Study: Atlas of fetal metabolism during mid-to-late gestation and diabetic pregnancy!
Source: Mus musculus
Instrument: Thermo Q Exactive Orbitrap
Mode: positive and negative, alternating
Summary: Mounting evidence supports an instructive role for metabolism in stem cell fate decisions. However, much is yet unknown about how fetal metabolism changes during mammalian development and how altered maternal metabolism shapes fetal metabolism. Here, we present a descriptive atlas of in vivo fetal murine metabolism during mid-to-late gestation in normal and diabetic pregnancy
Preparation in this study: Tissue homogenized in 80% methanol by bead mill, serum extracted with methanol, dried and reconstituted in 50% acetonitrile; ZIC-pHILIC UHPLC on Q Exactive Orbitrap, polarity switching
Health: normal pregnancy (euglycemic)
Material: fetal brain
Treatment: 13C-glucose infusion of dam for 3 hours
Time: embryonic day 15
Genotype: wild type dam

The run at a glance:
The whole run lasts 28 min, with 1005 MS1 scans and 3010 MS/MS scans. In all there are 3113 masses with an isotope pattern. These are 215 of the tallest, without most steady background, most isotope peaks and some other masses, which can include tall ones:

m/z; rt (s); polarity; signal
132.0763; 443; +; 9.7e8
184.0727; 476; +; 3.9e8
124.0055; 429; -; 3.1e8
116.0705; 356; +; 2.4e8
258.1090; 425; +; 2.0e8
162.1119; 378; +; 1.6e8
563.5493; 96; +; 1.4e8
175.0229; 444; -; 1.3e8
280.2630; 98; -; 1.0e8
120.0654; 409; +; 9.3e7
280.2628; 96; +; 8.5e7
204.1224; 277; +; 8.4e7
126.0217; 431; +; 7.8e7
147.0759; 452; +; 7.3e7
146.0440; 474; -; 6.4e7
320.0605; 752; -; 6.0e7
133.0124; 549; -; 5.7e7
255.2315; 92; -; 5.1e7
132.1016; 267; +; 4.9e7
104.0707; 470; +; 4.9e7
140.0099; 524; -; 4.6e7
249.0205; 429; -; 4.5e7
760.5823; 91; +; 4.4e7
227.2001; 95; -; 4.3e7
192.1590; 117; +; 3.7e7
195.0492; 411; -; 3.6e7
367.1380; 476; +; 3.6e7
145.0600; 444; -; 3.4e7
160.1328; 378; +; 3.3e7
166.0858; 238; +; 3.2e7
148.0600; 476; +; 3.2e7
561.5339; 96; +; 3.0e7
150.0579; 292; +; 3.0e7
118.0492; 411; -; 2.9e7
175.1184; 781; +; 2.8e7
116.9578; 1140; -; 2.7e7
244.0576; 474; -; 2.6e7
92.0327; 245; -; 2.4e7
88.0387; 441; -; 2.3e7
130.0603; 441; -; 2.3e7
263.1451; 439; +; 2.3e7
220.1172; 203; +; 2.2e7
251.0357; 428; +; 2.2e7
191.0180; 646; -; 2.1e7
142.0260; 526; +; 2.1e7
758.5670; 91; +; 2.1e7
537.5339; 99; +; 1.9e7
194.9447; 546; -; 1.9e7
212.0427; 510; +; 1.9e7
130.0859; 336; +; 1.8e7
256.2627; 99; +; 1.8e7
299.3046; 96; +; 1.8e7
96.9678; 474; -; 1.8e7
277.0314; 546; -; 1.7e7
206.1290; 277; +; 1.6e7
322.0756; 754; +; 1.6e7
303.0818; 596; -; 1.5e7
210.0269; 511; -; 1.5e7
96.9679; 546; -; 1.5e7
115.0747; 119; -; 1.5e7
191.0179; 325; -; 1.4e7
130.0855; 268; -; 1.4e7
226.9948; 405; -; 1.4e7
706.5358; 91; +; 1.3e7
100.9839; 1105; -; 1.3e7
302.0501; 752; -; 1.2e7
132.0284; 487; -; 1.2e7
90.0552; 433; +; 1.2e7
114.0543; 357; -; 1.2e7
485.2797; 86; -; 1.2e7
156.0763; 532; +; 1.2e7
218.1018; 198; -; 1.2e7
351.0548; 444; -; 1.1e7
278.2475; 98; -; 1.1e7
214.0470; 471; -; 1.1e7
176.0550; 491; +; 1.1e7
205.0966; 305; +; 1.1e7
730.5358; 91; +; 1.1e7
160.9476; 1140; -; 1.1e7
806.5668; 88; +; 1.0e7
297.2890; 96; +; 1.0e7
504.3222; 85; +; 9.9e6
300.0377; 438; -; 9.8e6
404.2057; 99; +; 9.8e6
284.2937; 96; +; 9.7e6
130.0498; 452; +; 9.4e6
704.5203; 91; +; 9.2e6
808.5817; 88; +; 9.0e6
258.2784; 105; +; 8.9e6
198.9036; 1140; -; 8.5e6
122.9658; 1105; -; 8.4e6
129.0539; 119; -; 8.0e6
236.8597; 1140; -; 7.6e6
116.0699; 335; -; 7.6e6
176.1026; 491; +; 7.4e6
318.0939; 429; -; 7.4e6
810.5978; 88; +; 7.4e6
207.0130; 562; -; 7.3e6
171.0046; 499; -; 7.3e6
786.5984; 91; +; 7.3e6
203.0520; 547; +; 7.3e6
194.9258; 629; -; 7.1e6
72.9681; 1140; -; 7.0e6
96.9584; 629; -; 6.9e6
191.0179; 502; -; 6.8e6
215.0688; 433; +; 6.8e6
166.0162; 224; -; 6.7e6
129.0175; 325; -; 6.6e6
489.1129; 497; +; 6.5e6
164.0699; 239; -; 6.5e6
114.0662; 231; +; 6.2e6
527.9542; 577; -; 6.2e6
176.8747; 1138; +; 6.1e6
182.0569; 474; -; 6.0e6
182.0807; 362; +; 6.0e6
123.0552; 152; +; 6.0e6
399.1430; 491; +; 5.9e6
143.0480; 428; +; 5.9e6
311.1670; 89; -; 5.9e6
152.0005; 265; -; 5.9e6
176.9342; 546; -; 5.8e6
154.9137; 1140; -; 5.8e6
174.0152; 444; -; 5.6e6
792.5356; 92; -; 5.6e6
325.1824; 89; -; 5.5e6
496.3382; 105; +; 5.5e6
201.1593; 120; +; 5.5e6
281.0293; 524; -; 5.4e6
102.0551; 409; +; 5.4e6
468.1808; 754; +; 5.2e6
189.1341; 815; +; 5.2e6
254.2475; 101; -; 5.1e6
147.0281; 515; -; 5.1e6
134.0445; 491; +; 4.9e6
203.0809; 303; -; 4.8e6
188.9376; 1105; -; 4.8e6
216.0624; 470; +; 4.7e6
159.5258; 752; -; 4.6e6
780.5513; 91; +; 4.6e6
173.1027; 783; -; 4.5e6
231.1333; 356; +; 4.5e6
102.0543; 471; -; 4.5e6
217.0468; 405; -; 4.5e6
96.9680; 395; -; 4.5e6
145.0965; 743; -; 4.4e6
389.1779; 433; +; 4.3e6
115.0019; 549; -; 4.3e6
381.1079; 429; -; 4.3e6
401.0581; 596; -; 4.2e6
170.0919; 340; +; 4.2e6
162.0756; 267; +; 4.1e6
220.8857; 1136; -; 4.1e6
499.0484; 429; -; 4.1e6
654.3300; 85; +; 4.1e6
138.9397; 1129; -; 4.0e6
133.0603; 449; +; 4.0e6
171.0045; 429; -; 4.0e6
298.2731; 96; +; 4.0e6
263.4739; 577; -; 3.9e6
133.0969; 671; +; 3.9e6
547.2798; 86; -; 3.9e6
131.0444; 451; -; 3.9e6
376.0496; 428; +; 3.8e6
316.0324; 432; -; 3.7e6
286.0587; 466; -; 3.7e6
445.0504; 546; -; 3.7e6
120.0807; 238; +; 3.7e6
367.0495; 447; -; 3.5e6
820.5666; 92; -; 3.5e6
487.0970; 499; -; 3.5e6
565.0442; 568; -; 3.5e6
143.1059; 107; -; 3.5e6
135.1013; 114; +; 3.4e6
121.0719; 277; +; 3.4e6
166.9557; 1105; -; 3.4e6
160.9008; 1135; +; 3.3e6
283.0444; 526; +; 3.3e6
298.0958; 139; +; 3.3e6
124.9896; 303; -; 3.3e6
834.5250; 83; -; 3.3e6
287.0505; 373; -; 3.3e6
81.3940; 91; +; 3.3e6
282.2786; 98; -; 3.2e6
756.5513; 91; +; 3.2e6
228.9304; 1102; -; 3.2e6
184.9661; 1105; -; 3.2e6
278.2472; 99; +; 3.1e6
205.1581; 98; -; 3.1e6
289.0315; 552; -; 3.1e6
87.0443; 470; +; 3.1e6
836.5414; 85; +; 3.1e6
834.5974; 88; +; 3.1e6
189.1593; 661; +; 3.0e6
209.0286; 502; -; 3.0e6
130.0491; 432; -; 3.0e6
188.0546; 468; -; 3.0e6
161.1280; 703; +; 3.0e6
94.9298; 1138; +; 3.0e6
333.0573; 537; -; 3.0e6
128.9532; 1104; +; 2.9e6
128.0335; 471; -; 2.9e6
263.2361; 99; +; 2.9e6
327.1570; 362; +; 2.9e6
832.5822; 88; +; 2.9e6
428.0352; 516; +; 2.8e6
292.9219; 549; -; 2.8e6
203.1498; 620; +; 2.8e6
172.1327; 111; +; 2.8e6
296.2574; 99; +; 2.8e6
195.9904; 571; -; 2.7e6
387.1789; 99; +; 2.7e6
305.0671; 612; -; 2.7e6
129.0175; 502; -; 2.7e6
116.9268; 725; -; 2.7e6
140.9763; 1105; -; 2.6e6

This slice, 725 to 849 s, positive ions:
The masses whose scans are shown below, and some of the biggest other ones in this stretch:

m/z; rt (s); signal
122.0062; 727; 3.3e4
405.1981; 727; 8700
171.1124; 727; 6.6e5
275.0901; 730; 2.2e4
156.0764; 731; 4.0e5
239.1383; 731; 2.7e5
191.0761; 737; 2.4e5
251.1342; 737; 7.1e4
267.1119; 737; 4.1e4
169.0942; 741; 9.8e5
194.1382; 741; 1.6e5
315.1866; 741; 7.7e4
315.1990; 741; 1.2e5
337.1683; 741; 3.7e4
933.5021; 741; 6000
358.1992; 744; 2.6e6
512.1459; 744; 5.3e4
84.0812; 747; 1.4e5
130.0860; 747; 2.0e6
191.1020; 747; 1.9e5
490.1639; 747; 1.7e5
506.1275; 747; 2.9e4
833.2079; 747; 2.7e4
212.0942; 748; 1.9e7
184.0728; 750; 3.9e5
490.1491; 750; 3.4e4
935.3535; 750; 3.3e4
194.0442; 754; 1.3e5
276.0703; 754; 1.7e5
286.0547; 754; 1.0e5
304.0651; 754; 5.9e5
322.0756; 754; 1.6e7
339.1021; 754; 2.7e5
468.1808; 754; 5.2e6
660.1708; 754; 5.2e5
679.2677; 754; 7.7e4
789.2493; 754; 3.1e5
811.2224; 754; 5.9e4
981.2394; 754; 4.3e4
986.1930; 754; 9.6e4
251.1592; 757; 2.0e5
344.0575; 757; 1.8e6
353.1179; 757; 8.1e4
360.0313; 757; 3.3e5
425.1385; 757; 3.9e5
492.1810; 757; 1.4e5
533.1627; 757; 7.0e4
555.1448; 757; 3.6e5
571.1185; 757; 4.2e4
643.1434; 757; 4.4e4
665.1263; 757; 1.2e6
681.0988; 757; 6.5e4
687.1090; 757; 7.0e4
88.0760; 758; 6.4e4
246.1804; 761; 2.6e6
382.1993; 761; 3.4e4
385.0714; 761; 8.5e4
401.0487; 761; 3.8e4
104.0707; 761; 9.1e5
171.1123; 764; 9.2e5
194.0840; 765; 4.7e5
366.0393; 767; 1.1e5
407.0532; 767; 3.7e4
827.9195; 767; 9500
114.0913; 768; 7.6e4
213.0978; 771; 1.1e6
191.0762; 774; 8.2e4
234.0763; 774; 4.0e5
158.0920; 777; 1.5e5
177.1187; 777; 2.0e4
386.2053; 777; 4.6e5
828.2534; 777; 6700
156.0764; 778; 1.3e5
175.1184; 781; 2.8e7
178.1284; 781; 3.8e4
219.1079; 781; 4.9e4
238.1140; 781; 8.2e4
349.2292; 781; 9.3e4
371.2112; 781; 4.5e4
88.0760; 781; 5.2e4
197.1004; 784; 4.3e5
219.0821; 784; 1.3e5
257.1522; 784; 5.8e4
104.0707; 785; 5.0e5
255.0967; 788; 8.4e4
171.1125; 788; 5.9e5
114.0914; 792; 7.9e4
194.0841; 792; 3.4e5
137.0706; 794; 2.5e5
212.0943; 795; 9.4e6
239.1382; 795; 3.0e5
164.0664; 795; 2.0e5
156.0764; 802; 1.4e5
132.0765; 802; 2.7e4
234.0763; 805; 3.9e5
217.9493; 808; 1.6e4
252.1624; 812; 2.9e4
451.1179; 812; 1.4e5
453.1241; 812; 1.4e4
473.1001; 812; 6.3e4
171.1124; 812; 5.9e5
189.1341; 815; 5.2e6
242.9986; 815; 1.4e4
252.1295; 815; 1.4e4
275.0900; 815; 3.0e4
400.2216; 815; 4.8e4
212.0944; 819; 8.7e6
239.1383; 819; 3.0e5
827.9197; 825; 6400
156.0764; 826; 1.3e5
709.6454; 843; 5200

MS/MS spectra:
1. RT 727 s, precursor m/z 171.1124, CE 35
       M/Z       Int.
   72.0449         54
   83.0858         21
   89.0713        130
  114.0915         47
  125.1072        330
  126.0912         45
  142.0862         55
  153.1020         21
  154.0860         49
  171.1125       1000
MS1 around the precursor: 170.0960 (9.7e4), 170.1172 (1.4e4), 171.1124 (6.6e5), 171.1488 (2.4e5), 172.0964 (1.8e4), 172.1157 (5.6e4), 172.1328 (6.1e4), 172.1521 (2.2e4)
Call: The ion is C8H15N2O2+.
Ranked candidates for C8H14N2O2 [M+H]+: 1,5-diazecane-2,6-dione, O=C1CCCCNC(=O)CCN1 10%; other 90%
Assigned peaks: 171.1125 C8H15N2O2+ precursor; 154.0860 C8H12NO2+ loss of NH3; 153.1020 C8H13N2O+ loss of H2O; 142.0862 C7H12NO2+ loss of CH3N; 126.0912 C7H12NO+ loss of CH3NO; 125.1072 C7H13N2+ loss of CH2O2; 114.0915 C6H12NO+ loss of C2H3NO; 89.0713 C3H9N2O+ loss of C5H6O; 83.0858 C6H11+ loss of C2H4N2O2; 72.0449 C3H6NO+ loss of C5H9NO

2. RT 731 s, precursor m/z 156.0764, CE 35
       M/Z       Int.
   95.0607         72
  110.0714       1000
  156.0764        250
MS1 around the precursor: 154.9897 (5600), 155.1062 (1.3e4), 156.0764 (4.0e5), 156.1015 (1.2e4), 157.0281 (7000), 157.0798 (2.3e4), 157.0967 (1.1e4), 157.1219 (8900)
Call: Best structure, with high confidence: histidine, NC(Cc1c[nH]cn1)C(=O)O (C6H9N3O2, [M+H]+).
Ranked candidates for C6H9N3O2 [M+H]+: histidine, NC(Cc1c[nH]cn1)C(=O)O 91%; other 9%
Assigned peaks: 156.0764 C6H10N3O2+ precursor; 110.0714 C5H8N3+ histidine immonium; 95.0607 C5H7N2+ loss of CH3NO2

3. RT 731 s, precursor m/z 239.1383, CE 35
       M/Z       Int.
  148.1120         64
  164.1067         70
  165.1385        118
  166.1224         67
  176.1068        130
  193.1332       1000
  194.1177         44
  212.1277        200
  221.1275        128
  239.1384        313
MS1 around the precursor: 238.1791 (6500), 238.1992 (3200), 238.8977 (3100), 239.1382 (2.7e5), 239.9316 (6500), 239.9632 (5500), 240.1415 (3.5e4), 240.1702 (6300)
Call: The ion is C12H19N2O3+.
Ranked candidates for C12H18N2O3 [M+H]+: O=C(O)C1C2CNCC(C2)C2CCCC(=O)N21 4%; 2-amino-6-(2-formyl-5-methylpyrrol-1-yl)hexanoic acid, Cc1ccc(C=O)n1CCCCC(N)C(=O)O (in silico) 4%; O=C(O)C1CC2(CN1)CC1(CCCC1)NC2=O 3%; other 89%
Assigned peaks: 239.1384 C12H19N2O3+ precursor; 221.1275 C12H17N2O2+ loss of H2O; 212.1277 C11H18NO3+ loss of HCN; 194.1177 C11H16NO2+ loss of CH3NO; 193.1332 C11H17N2O+ loss of CH2O2; 176.1068 C11H14NO+ loss of CH5NO2; 166.1224 C10H16NO+ loss of C2H3NO2; 165.1385 C10H17N2+ loss of C2H2O3; 164.1067 C10H14NO+ loss of C2H5NO2; 148.1120 C10H14N+ loss of C2H5NO3

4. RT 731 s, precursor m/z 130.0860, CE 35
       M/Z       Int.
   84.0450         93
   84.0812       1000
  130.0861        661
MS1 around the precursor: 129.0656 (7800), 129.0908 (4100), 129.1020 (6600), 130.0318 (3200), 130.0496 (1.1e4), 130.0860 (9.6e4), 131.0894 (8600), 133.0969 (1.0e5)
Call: Ion C6H12NO2+, likely [M+H]+ of C6H11NO2; structure open.
Ranked candidates for C6H11NO2 [M+H]+: Pipecolic acid, O=C(O)C1CCCCN1 42%; N-Methyl-L-proline, CN1CCCC1C(=O)O 4%; other 54%
Assigned peaks: 130.0861 C6H12NO2+ precursor; 84.0812 C5H10N+ loss of CH2O2; 84.0450 C4H6NO+ loss of C2H6O

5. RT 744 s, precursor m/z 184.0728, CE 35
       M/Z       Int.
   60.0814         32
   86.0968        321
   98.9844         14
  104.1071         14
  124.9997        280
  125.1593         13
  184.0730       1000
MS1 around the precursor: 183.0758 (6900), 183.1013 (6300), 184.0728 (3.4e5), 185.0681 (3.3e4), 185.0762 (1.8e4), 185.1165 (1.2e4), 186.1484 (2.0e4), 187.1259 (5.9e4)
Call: The ion is C5H15NO4P+.
Assigned peaks: 184.0730 C5H15NO4P+ precursor; 124.9997 C2H6O4P+ loss of C3H9N; 104.1071 C5H14NO+ loss of HPO3; 98.9844 H4O4P+ loss of C5H11N; 86.0968 C5H12N+ loss of H3PO4; 60.0814 C3H10N+ loss of C2H5O4P

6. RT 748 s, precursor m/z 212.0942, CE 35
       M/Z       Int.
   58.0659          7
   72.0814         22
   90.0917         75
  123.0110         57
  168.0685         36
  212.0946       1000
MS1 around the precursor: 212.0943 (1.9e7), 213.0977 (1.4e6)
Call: The ion is C7H18NO4S+.
Assigned peaks: 212.0946 C7H18NO4S+ precursor; 168.0685 C5H14NO3S+ loss of C2H4O; 123.0110 C3H7O3S+ loss of C4H11NO; 90.0917 C4H12NO+ loss of C3H6O3S; 72.0814 C4H10N+ loss of C3H8O4S; 58.0659 C3H8N+ loss of C4H10O4S

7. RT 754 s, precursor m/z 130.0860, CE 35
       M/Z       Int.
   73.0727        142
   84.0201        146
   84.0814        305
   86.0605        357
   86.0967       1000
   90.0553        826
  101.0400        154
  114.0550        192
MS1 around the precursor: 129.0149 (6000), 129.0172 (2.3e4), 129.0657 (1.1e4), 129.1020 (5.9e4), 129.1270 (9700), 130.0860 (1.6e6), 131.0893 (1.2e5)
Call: The ion is C6H12NO2+.
Assigned peaks: 114.0550 C5H8NO2+ loss of CH4; 90.0553 C3H8NO2+ loss of C3H4; 86.0967 C5H12N+ loss of CO2; 86.0605 C4H8NO+ loss of C2H4O; 84.0814 C5H10N+ loss of CH2O2

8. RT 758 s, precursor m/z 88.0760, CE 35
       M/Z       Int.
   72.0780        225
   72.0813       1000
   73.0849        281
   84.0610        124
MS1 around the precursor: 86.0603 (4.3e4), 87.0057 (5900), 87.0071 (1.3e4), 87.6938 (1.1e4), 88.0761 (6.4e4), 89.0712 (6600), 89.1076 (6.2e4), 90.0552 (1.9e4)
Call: The ion is C4H10NO+. A better scan would help confirm this.

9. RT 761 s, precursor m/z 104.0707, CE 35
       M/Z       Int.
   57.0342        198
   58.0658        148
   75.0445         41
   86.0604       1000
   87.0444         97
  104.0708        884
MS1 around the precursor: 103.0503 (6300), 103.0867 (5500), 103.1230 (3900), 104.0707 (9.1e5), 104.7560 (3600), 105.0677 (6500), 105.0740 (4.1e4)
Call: [M+H]+ of C4H9NO2; best candidate, uncertain: 3-aminoisobutanoic acid, CC(CN)C(=O)O.
Ranked candidates for C4H9NO2 [M+H]+: 3-aminoisobutanoic acid, CC(CN)C(=O)O 62%; other 38%
Assigned peaks: 104.0708 C4H10NO2+ precursor; 87.0444 C4H7O2+ loss of NH3; 86.0604 C4H8NO+ loss of H2O; 75.0445 C3H7O2+ loss of CH3N; 58.0658 C3H8N+ loss of CH2O2; 57.0342 C3H5O+ loss of CH5NO

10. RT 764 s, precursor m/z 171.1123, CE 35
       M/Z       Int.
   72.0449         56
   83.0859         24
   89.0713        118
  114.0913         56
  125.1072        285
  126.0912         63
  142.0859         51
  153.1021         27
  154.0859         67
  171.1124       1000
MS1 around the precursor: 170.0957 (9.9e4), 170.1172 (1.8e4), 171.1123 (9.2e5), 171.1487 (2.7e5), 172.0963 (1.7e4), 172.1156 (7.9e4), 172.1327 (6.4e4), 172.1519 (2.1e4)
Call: The ion is C8H15N2O2+.
Ranked candidates for C8H14N2O2 [M+H]+: 1,5-diazecane-2,6-dione, O=C1CCCCNC(=O)CCN1 10%; other 90%
Assigned peaks: 171.1124 C8H15N2O2+ precursor; 154.0859 C8H12NO2+ loss of NH3; 153.1021 C8H13N2O+ loss of H2O; 142.0859 C7H12NO2+ loss of CH3N; 126.0912 C7H12NO+ loss of CH3NO; 125.1072 C7H13N2+ loss of CH2O2; 114.0913 C6H12NO+ loss of C2H3NO; 89.0713 C3H9N2O+ loss of C5H6O; 83.0859 C6H11+ loss of C2H4N2O2; 72.0449 C3H6NO+ loss of C5H9NO

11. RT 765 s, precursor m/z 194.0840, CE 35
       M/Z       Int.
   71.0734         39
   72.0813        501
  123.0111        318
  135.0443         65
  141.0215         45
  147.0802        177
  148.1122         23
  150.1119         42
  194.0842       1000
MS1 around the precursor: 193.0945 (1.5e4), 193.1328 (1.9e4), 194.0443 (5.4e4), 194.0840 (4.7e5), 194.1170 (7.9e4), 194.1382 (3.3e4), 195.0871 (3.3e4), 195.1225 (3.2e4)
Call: Tentative composition C7H16NO3S+.
Assigned peaks: 194.0842 C7H16NO3S+ precursor; 150.1119 C6H16NO3+ loss of CS; 123.0111 C3H7O3S+ loss of C4H9N; 72.0813 C4H10N+ loss of C3H6O3S

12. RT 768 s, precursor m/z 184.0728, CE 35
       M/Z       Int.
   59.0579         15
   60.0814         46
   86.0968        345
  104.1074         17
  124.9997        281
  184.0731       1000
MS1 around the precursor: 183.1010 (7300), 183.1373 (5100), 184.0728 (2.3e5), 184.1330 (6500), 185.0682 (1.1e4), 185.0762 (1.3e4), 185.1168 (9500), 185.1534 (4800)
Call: Best structure, with high confidence: Phosphocholine, C[N+](C)(C)CCOP(=O)([O-])O (C5H15NO4P, [M]+).
Ranked candidates for C5H14NO4P [M]+: Phosphocholine, C[N+](C)(C)CCOP(=O)([O-])O 96%; other 4%
Assigned peaks: 184.0731 C5H15NO4P+ precursor; 124.9997 C2H6O4P+ loss of C3H9N; 104.1074 C5H14NO+ choline; 86.0968 C5H12N+ loss of H3PO4; 60.0814 C3H10N+ protonated trimethylamine

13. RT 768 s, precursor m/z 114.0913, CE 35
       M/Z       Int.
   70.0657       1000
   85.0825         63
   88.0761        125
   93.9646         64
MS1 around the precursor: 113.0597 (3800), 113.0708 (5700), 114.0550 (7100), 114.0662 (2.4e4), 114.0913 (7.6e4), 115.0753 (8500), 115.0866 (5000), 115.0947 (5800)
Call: Ion C6H12NO+, likely [M+H]+ of C6H11NO; structure open.
Ranked candidates for C6H11NO [M+H]+: 2,4,5-trimethyl-2,5-dihydro-1,3-oxazole, CC1=NC(C)OC1C 14%; other 86%
Assigned peaks: 88.0761 C4H10NO+ loss of C2H2; 70.0657 C4H8N+ loss of C2H4O

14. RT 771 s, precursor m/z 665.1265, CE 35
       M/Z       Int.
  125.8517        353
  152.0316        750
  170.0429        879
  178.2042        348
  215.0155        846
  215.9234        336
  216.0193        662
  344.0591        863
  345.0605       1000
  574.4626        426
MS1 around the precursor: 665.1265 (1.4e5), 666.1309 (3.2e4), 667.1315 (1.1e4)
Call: Tentative composition C22H30N2NaO20+.
Assigned peaks: 170.0429 C5H9NNaO4+; 152.0316 C5H7NNaO3+

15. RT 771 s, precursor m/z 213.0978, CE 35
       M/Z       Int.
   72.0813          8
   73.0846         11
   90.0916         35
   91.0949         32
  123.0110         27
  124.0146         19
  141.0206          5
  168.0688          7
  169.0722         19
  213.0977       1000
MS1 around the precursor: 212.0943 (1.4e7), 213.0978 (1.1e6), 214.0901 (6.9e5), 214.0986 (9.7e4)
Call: The ion is C7H18NO4S+. What was isolated is the M+1 isotope of that ion.

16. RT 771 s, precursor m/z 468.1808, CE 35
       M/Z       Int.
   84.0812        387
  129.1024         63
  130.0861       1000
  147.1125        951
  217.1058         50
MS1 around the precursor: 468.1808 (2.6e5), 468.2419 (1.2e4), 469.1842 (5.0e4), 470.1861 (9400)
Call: Low-mass fragments fit 84.0812 C5H10N+. Commonly read as 84.0812 (lysine or pipecolate immonium), though other structures fit. Formula candidates: C17H30N3O12+, score 0.43. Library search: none.

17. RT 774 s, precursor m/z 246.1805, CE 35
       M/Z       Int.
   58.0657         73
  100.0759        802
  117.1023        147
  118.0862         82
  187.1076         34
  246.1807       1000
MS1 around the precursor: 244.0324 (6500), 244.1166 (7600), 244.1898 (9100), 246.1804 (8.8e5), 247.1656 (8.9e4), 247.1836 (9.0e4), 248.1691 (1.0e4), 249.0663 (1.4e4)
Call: Ion C11H24N3O3+, likely [M]+ of C11H24N3O3; structure open. Class: Carboxylic acids and derivatives.
Ranked candidates for C11H24N3O3 [M]+: C[N+](C)(C)CC(=O)NCCCCC(N)C(=O)O 22%; C[N+](C)(C)CC(=O)NC(CCCCN)C(=O)O (in silico) 12%; other 66%
Assigned peaks: 246.1807 C11H24N3O3+ precursor; 187.1076 C8H15N2O3+ loss of C3H9N; 118.0862 C5H12NO2+ loss of C6H12N2O; 117.1023 C5H13N2O+ loss of C6H11NO2; 100.0759 C5H10NO+ loss of C6H14N2O2; 58.0657 C3H8N+ loss of C8H16N2O3

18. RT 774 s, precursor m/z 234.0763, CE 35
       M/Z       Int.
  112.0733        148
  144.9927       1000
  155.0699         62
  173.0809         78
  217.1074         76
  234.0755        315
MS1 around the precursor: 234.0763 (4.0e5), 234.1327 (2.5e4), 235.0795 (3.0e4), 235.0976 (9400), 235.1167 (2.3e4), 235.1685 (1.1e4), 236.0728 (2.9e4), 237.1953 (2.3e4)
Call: [M+Na]+ of C7H17NO4S; best candidate, uncertain: C[N+](C)(CCO)CCCS(=O)(=O)[O-].
Ranked candidates for C7H17NO4S [M+Na]+: C[N+](C)(CCO)CCCS(=O)(=O)[O-] 59%; other 41%
Assigned peaks: 234.0755 C7H17NNaO4S+ precursor; 144.9927 C3H6NaO3S+ loss of C4H11NO; 112.0733 C4H11NNaO+ loss of C3H6O3S

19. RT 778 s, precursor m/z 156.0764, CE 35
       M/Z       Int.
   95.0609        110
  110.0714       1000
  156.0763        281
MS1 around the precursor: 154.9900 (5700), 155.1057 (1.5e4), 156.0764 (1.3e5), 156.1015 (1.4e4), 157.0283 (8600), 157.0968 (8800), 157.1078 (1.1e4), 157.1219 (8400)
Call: [M+H]+ of C6H9N3O2: histidine, NC(Cc1c[nH]cn1)C(=O)O, or an isomer much like it.
Ranked candidates for C6H9N3O2 [M+H]+: histidine, NC(Cc1c[nH]cn1)C(=O)O 46%; other 54%
Assigned peaks: 156.0763 C6H10N3O2+ precursor; 110.0714 C5H8N3+ loss of CH2O2; 95.0609 C5H7N2+ loss of CH3NO2

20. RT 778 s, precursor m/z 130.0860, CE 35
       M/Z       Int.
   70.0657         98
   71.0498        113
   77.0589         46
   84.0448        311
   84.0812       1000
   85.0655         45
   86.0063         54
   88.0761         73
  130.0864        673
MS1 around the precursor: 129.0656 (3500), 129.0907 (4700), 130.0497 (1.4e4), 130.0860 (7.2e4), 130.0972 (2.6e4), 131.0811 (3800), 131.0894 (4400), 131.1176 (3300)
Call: The ion is C6H12NO2+. Class: Carboxylic acids and derivatives.
Assigned peaks: 130.0864 C6H12NO2+ precursor; 88.0761 C4H10NO+ loss of C2H2O; 85.0655 C5H9O+ loss of CH3NO; 84.0812 C5H10N+ loss of CH2O2; 84.0448 C4H6NO+ loss of C2H6O; 77.0589 C3H9O2+ loss of C3H3N; 71.0498 C4H7O+ loss of C2H5NO; 70.0657 C4H8N+ loss of C2H4O2

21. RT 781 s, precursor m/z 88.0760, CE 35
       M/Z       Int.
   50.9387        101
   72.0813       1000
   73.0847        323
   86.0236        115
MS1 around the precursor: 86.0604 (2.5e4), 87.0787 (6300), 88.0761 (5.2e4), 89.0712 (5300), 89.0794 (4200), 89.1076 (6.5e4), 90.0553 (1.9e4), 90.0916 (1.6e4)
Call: Tentative composition C4H10NO+.

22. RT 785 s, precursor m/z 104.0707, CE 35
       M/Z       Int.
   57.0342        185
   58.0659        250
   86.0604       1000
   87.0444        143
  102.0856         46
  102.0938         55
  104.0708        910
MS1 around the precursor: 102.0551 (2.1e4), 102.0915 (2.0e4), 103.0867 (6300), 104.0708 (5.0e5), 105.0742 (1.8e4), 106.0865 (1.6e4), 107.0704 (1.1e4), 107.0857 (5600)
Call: [M+H]+ of C4H9NO2; best candidate, uncertain: 3-aminoisobutanoic acid, CC(CN)C(=O)O.
Ranked candidates for C4H9NO2 [M+H]+: 3-aminoisobutanoic acid, CC(CN)C(=O)O 62%; other 38%
Assigned peaks: 104.0708 C4H10NO2+ precursor; 87.0444 C4H7O2+ loss of NH3; 86.0604 C4H8NO+ loss of H2O; 58.0659 C3H8N+ loss of CH2O2; 57.0342 C3H5O+ loss of CH5NO

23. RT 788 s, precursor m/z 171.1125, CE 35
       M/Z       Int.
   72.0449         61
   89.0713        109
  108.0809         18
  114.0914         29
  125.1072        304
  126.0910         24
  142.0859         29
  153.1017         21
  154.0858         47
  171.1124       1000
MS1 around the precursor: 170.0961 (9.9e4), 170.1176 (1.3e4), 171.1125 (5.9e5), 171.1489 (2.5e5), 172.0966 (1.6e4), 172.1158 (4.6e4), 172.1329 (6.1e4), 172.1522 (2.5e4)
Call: The ion is C8H15N2O2+.
Ranked candidates for C8H14N2O2 [M+H]+: 1,5-diazecane-2,6-dione, O=C1CCCCNC(=O)CCN1 10%; other 90%
Assigned peaks: 171.1124 C8H15N2O2+ precursor; 154.0858 C8H12NO2+ loss of NH3; 153.1017 C8H13N2O+ loss of H2O; 142.0859 C7H12NO2+ loss of CH3N; 126.0910 C7H12NO+ loss of CH3NO; 125.1072 C7H13N2+ loss of CH2O2; 114.0914 C6H12NO+ loss of C2H3NO; 108.0809 C7H10N+ loss of CH5NO2; 89.0713 C3H9N2O+ loss of C5H6O; 72.0449 C3H6NO+ loss of C5H9NO

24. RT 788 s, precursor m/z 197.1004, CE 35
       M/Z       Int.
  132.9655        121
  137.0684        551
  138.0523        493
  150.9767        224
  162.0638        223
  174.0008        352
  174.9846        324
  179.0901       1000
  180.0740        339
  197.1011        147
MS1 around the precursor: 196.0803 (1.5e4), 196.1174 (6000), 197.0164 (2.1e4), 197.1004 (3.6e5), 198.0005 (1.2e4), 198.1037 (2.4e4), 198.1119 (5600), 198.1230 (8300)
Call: Likely Arginine, NC(N)=NCCCC(N)C(=O)O (C6H14N4O2, [M+Na]+).
Ranked candidates for C6H14N4O2 [M+Na]+: Arginine, NC(N)=NCCCC(N)C(=O)O 90%; other 10%
Assigned peaks: 197.1011 C6H14N4NaO2+ precursor; 180.0740 C6H11N3NaO2+ loss of NH3; 179.0901 C6H12N4NaO+ loss of H2O; 138.0523 C5H9NNaO2+ loss of CH5N3; 137.0684 C5H10N2NaO+ loss of CH4N2O

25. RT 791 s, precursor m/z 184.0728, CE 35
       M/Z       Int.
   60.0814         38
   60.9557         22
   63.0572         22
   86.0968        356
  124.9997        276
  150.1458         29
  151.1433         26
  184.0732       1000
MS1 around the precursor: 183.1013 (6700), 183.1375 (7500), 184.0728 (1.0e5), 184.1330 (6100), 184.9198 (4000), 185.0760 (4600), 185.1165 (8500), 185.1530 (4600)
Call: Best structure, with high confidence: Phosphocholine, C[N+](C)(C)CCOP(=O)([O-])O (C5H15NO4P, [M]+).
Ranked candidates for C5H14NO4P [M]+: Phosphocholine, C[N+](C)(C)CCOP(=O)([O-])O 94%; other 6%
Assigned peaks: 184.0732 C5H15NO4P+ precursor; 124.9997 C2H6O4P+ loss of C3H9N; 86.0968 C5H12N+ loss of H3PO4; 60.0814 C3H10N+ protonated trimethylamine

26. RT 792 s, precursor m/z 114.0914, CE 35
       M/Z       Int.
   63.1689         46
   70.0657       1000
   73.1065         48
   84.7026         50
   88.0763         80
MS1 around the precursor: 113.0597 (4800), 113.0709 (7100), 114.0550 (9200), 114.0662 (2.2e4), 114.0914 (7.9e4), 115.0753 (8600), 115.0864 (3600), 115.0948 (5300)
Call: The ion is C6H12NO+.
Ranked candidates for C6H11NO [M+H]+: 2,4,5-trimethyl-2,5-dihydro-1,3-oxazole, CC1=NC(C)OC1C 14%; other 86%
Assigned peaks: 88.0763 C4H10NO+ loss of C2H2; 70.0657 C4H8N+ loss of C2H4O

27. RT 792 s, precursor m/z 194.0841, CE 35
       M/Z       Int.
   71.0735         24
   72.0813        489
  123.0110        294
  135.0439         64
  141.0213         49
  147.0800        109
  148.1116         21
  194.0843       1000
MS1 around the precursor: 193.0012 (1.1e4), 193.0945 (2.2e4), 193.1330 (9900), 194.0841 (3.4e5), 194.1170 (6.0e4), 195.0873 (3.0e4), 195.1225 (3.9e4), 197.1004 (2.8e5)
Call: Tentative composition C7H16NO3S+.
Assigned peaks: 194.0843 C7H16NO3S+ precursor; 123.0110 C3H7O3S+ loss of C4H9N; 72.0813 C4H10N+ loss of C3H6O3S

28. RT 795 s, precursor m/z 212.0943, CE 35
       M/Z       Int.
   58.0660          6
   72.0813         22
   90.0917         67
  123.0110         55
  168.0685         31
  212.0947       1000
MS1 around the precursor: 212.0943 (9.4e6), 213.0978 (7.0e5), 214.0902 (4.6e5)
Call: The ion is C7H18NO4S+.
Assigned peaks: 212.0947 C7H18NO4S+ precursor; 168.0685 C5H14NO3S+ loss of C2H4O; 123.0110 C3H7O3S+ loss of C4H11NO; 90.0917 C4H12NO+ loss of C3H6O3S; 72.0813 C4H10N+ loss of C3H8O4S; 58.0660 C3H8N+ loss of C4H10O4S

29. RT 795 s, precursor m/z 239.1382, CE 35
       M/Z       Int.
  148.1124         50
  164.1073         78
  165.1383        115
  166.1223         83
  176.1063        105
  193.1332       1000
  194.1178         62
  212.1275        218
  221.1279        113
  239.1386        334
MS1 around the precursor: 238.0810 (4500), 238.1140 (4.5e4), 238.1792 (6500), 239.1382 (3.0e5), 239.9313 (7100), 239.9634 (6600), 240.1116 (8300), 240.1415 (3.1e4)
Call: The ion is C12H19N2O3+.
Ranked candidates for C12H18N2O3 [M+H]+: O=C(O)C1C2CNCC(C2)C2CCCC(=O)N21 4%; 2-amino-6-(2-formyl-5-methylpyrrol-1-yl)hexanoic acid, Cc1ccc(C=O)n1CCCCC(N)C(=O)O (in silico) 4%; O=C(O)C1CC2(CN1)CC1(CCCC1)NC2=O 3%; other 89%
Assigned peaks: 239.1386 C12H19N2O3+ precursor; 221.1279 C12H17N2O2+ loss of H2O; 212.1275 C11H18NO3+ loss of HCN; 194.1178 C11H16NO2+ loss of CH3NO; 193.1332 C11H17N2O+ loss of CH2O2; 176.1063 C11H14NO+ loss of CH5NO2; 166.1223 C10H16NO+ loss of C2H3NO2; 165.1383 C10H17N2+ loss of C2H2O3; 164.1073 C10H14NO+ loss of C2H5NO2; 148.1124 C10H14N+ loss of C2H5NO3

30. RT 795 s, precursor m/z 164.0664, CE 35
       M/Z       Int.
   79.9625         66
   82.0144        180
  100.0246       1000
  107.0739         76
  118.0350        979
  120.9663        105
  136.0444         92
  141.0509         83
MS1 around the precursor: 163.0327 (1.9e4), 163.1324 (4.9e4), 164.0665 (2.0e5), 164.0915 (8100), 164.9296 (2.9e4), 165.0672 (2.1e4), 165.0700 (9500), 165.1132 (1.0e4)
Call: Probably not a sample metabolite as such: magnesium adduct ion, MgC6H10N3O+.

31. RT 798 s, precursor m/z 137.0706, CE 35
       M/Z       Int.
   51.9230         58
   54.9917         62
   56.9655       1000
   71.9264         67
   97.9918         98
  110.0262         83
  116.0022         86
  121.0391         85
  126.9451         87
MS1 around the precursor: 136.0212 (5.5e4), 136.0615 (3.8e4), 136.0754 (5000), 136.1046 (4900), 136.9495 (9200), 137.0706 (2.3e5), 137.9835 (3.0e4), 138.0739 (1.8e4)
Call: Tentative composition C7H9N2O+. A better scan would help confirm this. Some main peaks are unassigned, so the spectrum may be mixed.

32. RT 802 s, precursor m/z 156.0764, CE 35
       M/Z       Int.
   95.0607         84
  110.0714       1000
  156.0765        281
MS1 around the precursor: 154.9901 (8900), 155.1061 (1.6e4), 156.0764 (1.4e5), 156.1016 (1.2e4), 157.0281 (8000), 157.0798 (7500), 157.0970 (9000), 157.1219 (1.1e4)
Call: Likely histidine, NC(Cc1c[nH]cn1)C(=O)O (C6H9N3O2, [M+H]+). Class: Carboxylic acids and derivatives.
Ranked candidates for C6H9N3O2 [M+H]+: histidine, NC(Cc1c[nH]cn1)C(=O)O 90%; other 10%
Assigned peaks: 156.0765 C6H10N3O2+ precursor; 110.0714 C5H8N3+ histidine immonium; 95.0607 C5H7N2+ loss of CH3NO2

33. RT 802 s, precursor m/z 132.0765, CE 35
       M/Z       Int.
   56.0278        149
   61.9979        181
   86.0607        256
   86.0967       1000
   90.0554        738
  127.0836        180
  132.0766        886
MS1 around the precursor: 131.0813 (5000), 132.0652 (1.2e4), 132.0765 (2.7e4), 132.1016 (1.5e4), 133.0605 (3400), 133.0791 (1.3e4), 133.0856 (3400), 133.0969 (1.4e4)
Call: Low-mass fragments fit 90.0554 C3H8NO2+, 86.0607 C4H8NO+. No formula scored well. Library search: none. The spectrum may be mixed.

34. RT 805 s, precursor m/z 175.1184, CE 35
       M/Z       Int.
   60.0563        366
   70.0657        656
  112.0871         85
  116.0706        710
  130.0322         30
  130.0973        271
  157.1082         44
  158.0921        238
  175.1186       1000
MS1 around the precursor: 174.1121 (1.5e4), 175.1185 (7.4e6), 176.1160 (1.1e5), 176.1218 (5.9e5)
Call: This mass peaks at the same time as that of scan 24, and together they fit one molecule, C6H14N4O2, as [M+Na]+ there and [M+H]+ here. Putatively Arginine (C6H14N4O2, [M+H]+): NC(CCCNC(=N)N)C(=O)O.
Assigned peaks: 175.1186 C6H15N4O2+ precursor; 158.0921 C6H12N3O2+ loss of NH3; 157.1082 C6H13N4O+ loss of H2O; 130.0973 C5H12N3O+ loss of CH3NO; 116.0706 C5H10NO2+ (piece *CCCC(N)C(=O)O); 112.0871 C5H10N3+ loss of CH5NO2; 70.0657 C4H8N+ loss of C2H7N3O2

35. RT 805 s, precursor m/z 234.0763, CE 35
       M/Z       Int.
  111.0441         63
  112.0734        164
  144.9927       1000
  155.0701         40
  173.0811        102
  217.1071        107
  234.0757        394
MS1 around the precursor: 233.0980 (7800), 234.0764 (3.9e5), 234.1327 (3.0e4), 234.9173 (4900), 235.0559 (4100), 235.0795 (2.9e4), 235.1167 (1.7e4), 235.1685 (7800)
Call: [M+Na]+ of C7H17NO4S; best candidate, uncertain: C[N+](C)(CCO)CCCS(=O)(=O)[O-].
Ranked candidates for C7H17NO4S [M+Na]+: C[N+](C)(CCO)CCCS(=O)(=O)[O-] 59%; other 41%
Assigned peaks: 234.0757 C7H17NNaO4S+ precursor; 144.9927 C3H6NaO3S+ loss of C4H11NO; 112.0734 C4H11NNaO+ loss of C3H6O3S; 111.0441 C6H7O2+

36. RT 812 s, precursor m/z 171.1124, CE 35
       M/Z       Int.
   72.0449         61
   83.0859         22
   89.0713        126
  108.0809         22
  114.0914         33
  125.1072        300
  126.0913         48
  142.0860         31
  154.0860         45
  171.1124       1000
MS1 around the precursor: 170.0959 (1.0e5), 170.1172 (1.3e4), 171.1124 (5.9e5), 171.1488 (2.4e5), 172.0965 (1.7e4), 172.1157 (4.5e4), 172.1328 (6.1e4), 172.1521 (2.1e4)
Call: The ion is C8H15N2O2+.
Ranked candidates for C8H14N2O2 [M+H]+: 1,5-diazecane-2,6-dione, O=C1CCCCNC(=O)CCN1 10%; other 90%
Assigned peaks: 171.1124 C8H15N2O2+ precursor; 154.0860 C8H12NO2+ loss of NH3; 142.0860 C7H12NO2+ loss of CH3N; 126.0913 C7H12NO+ loss of CH3NO; 125.1072 C7H13N2+ loss of CH2O2; 114.0914 C6H12NO+ loss of C2H3NO; 108.0809 C7H10N+ loss of CH5NO2; 89.0713 C3H9N2O+ loss of C5H6O; 83.0859 C6H11+ loss of C2H4N2O2; 72.0449 C3H6NO+ loss of C5H9NO

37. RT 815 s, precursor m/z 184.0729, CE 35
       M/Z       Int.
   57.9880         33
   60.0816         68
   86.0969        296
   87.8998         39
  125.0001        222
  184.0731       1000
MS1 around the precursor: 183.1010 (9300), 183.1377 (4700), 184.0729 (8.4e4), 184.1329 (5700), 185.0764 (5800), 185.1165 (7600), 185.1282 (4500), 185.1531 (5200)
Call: The ion is C5H15NO4P+.
Assigned peaks: 184.0731 C5H15NO4P+ precursor; 125.0001 C2H6O4P+ loss of C3H9N; 86.0969 C5H12N+ loss of H3PO4; 60.0816 C3H10N+ loss of C2H5O4P

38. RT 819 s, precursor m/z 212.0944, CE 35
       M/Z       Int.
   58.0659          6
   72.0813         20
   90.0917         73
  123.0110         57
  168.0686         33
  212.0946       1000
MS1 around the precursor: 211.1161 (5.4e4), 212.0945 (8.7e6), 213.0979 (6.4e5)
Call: The ion is C7H18NO4S+.
Assigned peaks: 212.0946 C7H18NO4S+ precursor; 168.0686 C5H14NO3S+ loss of C2H4O; 123.0110 C3H7O3S+ loss of C4H11NO; 90.0917 C4H12NO+ loss of C3H6O3S; 72.0813 C4H10N+ loss of C3H8O4S; 58.0659 C3H8N+ loss of C4H10O4S

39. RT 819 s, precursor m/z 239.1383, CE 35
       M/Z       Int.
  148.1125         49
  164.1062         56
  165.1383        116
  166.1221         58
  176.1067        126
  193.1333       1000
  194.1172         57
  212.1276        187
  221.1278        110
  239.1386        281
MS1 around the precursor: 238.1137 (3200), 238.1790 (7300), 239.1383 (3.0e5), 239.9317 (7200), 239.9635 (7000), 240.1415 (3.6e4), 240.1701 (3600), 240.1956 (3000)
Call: The ion is C12H19N2O3+.
Ranked candidates for C12H18N2O3 [M+H]+: O=C(O)C1C2CNCC(C2)C2CCCC(=O)N21 4%; 2-amino-6-(2-formyl-5-methylpyrrol-1-yl)hexanoic acid, Cc1ccc(C=O)n1CCCCC(N)C(=O)O (in silico) 4%; O=C(O)C1CC2(CN1)CC1(CCCC1)NC2=O 3%; other 89%
Assigned peaks: 239.1386 C12H19N2O3+ precursor; 221.1278 C12H17N2O2+ loss of H2O; 212.1276 C11H18NO3+ loss of HCN; 194.1172 C11H16NO2+ loss of CH3NO; 193.1333 C11H17N2O+ loss of CH2O2; 176.1067 C11H14NO+ loss of CH5NO2; 166.1221 C10H16NO+ loss of C2H3NO2; 165.1383 C10H17N2+ loss of C2H2O3; 164.1062 C10H14NO+ loss of C2H5NO2; 148.1125 C10H14N+ loss of C2H5NO3

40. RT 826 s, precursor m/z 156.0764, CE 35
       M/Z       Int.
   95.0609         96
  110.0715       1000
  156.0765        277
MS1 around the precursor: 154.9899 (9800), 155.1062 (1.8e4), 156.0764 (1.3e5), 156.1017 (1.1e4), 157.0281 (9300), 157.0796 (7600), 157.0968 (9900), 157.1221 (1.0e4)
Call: [M+H]+ of C6H9N3O2: histidine, NC(Cc1c[nH]cn1)C(=O)O, or an isomer much like it.
Ranked candidates for C6H9N3O2 [M+H]+: histidine, NC(Cc1c[nH]cn1)C(=O)O 46%; other 54%
Assigned peaks: 156.0765 C6H10N3O2+ precursor; 110.0715 C5H8N3+ loss of CH2O2; 95.0609 C5H7N2+ loss of CH3NO2

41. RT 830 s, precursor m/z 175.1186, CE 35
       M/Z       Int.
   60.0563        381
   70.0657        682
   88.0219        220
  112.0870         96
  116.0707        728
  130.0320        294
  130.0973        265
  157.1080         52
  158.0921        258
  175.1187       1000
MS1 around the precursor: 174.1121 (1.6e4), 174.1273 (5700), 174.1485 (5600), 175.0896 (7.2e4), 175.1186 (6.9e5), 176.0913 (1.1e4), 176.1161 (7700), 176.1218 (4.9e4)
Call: This mass peaks at the same time as that of scan 24, and the two masses fit one molecule, C6H14N4O2, as [M+Na]+ there and [M+H]+ here. Neutral formula C6H14N4O2 ([M+H]+); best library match Arginine, SMILES N=C(N)NCCCC(N)C(=O)O.
Assigned peaks: 175.1187 C6H15N4O2+ precursor; 158.0921 C6H12N3O2+ loss of NH3; 157.1080 C6H13N4O+ loss of H2O; 130.0973 C5H12N3O+ loss of CH3NO; 116.0707 C5H10NO2+ (piece *CCCC(N)C(=O)O); 112.0870 C5H10N3+ loss of CH5NO2; 70.0657 C4H8N+ loss of C2H7N3O2

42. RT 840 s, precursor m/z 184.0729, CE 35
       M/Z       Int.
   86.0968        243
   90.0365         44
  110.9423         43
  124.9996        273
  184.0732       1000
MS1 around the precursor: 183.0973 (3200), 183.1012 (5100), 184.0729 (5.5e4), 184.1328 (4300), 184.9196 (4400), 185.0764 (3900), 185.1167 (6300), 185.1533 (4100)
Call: The ion is C5H15NO4P+. Class: Organic phosphoric acids and derivatives.
Assigned peaks: 184.0732 C5H15NO4P+ precursor; 124.9996 C2H6O4P+ loss of C3H9N; 86.0968 C5H12N+ loss of H3PO4

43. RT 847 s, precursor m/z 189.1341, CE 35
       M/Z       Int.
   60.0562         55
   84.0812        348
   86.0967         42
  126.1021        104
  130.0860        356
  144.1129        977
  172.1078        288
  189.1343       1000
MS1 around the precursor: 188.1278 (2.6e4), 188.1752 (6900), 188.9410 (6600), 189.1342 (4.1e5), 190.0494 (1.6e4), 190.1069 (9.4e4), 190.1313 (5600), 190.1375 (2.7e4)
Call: [M+H]+, C7H16N4O2, NC(N)=NCCCCC(N)C(=O)O, Homoarginine [level 2].
Assigned peaks: 189.1343 C7H17N4O2+ precursor; 172.1078 C7H14N3O2+ loss of NH3; 144.1129 C6H14N3O+ loss of CH3NO; 130.0860 C6H12NO2+ (piece *CCCCC(N)C(=O)O); 126.1021 C6H12N3+ loss of CH5NO2; 86.0967 C5H12N+ loss of C2H5N3O2; 84.0812 C5H10N+ loss of C2H7N3O2

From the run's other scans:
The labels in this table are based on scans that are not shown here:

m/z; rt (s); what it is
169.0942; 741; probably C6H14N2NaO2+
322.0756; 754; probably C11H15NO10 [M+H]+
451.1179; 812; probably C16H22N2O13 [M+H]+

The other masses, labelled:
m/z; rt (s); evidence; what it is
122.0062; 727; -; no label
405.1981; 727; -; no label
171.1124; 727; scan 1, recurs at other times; C8H15N2O2+ (perhaps background, or a peak's tail)
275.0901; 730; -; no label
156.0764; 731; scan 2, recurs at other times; histidine, C6H9N3O2 [M+H]+ (perhaps background, or a peak's tail)
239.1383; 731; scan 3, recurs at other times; C12H19N2O3+ (perhaps background, or a peak's tail)
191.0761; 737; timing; probably [M+2Na-H]+ of the molecule that gives 169.0942 (C6H14N2O2)
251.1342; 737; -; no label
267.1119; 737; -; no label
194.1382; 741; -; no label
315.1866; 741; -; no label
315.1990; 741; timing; probably [2M+Na]+ of the molecule that gives 169.0942 (C6H14N2O2)
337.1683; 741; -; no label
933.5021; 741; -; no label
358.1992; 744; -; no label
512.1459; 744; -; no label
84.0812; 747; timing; probably an in-source fragment of the molecule that gives 130.0860 (C6H11NO2)
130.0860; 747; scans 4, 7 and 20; probably C6H11NO2 [M+H]+
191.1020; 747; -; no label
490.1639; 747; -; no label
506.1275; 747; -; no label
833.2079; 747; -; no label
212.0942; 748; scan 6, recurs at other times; C7H18NO4S+ (perhaps background, or a peak's tail)
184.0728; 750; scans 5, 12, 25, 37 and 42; Phosphocholine, C5H15NO4P [M]+
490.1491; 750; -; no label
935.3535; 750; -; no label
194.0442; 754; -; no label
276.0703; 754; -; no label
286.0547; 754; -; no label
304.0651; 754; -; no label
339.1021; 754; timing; probably [M+NH4]+ of the molecule that gives 322.0756 (C11H15NO10)
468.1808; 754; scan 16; no label
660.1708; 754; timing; probably [2M+NH4]+ of the molecule that gives 322.0756 (C11H15NO10)
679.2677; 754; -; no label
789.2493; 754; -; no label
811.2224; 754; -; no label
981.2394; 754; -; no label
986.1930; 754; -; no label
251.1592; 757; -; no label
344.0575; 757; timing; probably [M+Na]+ of the molecule that gives 322.0756 (C11H15NO10)
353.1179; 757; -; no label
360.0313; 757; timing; probably [M+K]+ of the molecule that gives 322.0756 (C11H15NO10)
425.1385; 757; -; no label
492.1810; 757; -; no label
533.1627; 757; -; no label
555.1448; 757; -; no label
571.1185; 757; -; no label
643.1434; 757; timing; probably [2M+H]+ of the molecule that gives 322.0756 (C11H15NO10)
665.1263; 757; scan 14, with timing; probably [2M+Na]+ of the molecule that gives 322.0756 (C11H15NO10)
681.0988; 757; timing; probably [2M+K]+ of the molecule that gives 322.0756 (C11H15NO10)
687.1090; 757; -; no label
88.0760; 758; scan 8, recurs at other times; probably C4H10NO+ (perhaps background, or a peak's tail)
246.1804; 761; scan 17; probably C11H24N3O3 [M]+
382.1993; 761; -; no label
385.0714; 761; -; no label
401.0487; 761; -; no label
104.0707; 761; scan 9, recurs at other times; tentatively 3-aminoisobutanoic acid, C4H9NO2 [M+H]+ (perhaps background, or a peak's tail)
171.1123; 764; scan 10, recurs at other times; C8H15N2O2+ (perhaps background, or a peak's tail)
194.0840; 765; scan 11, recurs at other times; tentatively C7H16NO3S+ (perhaps background, or a peak's tail)
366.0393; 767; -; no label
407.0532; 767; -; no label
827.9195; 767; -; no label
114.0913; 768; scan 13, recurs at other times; probably C6H11NO [M+H]+ (perhaps background, or a peak's tail)
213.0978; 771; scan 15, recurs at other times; perhaps an isotope peak of C7H18NO4S+ (perhaps background, or a peak's tail)
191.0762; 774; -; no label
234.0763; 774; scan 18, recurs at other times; tentatively C[N+](C)(CCO)CCCS(=O)(=O)[O-], C7H17NO4S [M+Na]+, usually a lab contaminant (perhaps background, or a peak's tail)
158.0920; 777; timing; probably [M+H-NH3]+ of the molecule that gives 175.1184 (putatively Arginine)
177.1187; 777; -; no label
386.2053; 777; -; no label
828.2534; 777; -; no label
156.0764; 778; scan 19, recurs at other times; histidine or an isomer, C6H9N3O2 [M+H]+ (perhaps background, or a peak's tail)
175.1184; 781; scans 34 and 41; putatively Arginine, C6H14N4O2 [M+H]+
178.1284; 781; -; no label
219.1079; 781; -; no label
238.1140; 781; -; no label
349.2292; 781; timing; probably [2M+H]+ of the molecule that gives 175.1184 (putatively Arginine)
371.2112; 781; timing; probably [2M+Na]+ of the molecule that gives 175.1184 (putatively Arginine)
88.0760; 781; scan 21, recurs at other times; tentatively C4H10NO+ (perhaps background, or a peak's tail)
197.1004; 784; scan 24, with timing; probably [M+Na]+ of the molecule that gives 175.1184 (putatively Arginine)
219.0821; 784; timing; probably [M+2Na-H]+ of the molecule that gives 175.1184 (putatively Arginine)
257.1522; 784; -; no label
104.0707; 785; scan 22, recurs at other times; tentatively 3-aminoisobutanoic acid, C4H9NO2 [M+H]+ (perhaps background, or a peak's tail)
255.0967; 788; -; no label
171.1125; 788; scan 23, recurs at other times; C8H15N2O2+ (perhaps background, or a peak's tail)
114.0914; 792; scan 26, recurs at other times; C6H12NO+ (perhaps background, or a peak's tail)
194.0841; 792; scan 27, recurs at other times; tentatively C7H16NO3S+ (perhaps background, or a peak's tail)
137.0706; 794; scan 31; tentatively C7H9N2O+ (the spectrum may be mixed)
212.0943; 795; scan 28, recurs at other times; C7H18NO4S+ (perhaps background, or a peak's tail)
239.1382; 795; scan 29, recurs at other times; C12H19N2O3+ (perhaps background, or a peak's tail)
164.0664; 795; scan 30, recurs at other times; probably a magnesium adduct ion (perhaps background, or a peak's tail)
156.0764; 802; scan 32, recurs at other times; likely histidine, C6H9N3O2 [M+H]+ (perhaps background, or a peak's tail)
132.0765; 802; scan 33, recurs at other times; no label (perhaps background, or a peak's tail)
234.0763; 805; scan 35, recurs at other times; tentatively C[N+](C)(CCO)CCCS(=O)(=O)[O-], C7H17NO4S [M+Na]+, usually a lab contaminant (perhaps background, or a peak's tail)
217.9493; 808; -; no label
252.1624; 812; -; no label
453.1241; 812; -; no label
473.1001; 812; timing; probably [M+Na]+ of the molecule that gives 451.1179 (C16H22N2O13)
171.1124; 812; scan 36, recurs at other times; C8H15N2O2+ (perhaps background, or a peak's tail)
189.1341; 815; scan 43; putatively Homoarginine, C7H16N4O2 [M+H]+
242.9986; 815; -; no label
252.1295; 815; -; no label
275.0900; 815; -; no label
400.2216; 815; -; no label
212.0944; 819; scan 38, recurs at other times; C7H18NO4S+ (perhaps background, or a peak's tail)
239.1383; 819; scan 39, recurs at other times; C12H19N2O3+ (perhaps background, or a peak's tail)
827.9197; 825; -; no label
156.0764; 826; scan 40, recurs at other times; histidine or an isomer, C6H9N3O2 [M+H]+ (perhaps background, or a peak's tail)
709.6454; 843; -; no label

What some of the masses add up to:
- At 741 s, 3 masses probably come from one molecule, C6H14N2O2: 169.0942 [M+Na]+, 191.0761 [M+2Na-H]+ and 315.1990 [2M+Na]+.
- At 747 s, 2 masses probably come from one molecule, C6H11NO2: 130.0860 [M+H]+ and 84.0812 fragment.
- At 754 s, 8 masses probably come from one molecule, C11H15NO10: 322.0756 [M+H]+, 344.0575 [M+Na]+, 339.1021 [M+NH4]+, 360.0313 [M+K]+, 643.1434 [2M+H]+, 665.1263 [2M+Na]+, 660.1708 [2M+NH4]+ and 681.0988 [2M+K]+.
- At 781 s, 6 masses probably come from one molecule, putatively Arginine (C6H14N4O2): 175.1184 [M+H]+, 197.1004 [M+Na]+, 219.0821 [M+2Na-H]+, 349.2292 [2M+H]+, 371.2112 [2M+Na]+ and 158.0920 [M+H-NH3]+.
- At 812 s, 2 masses probably come from one molecule, C16H22N2O13: 451.1179 [M+H]+ and 473.1001 [M+Na]+.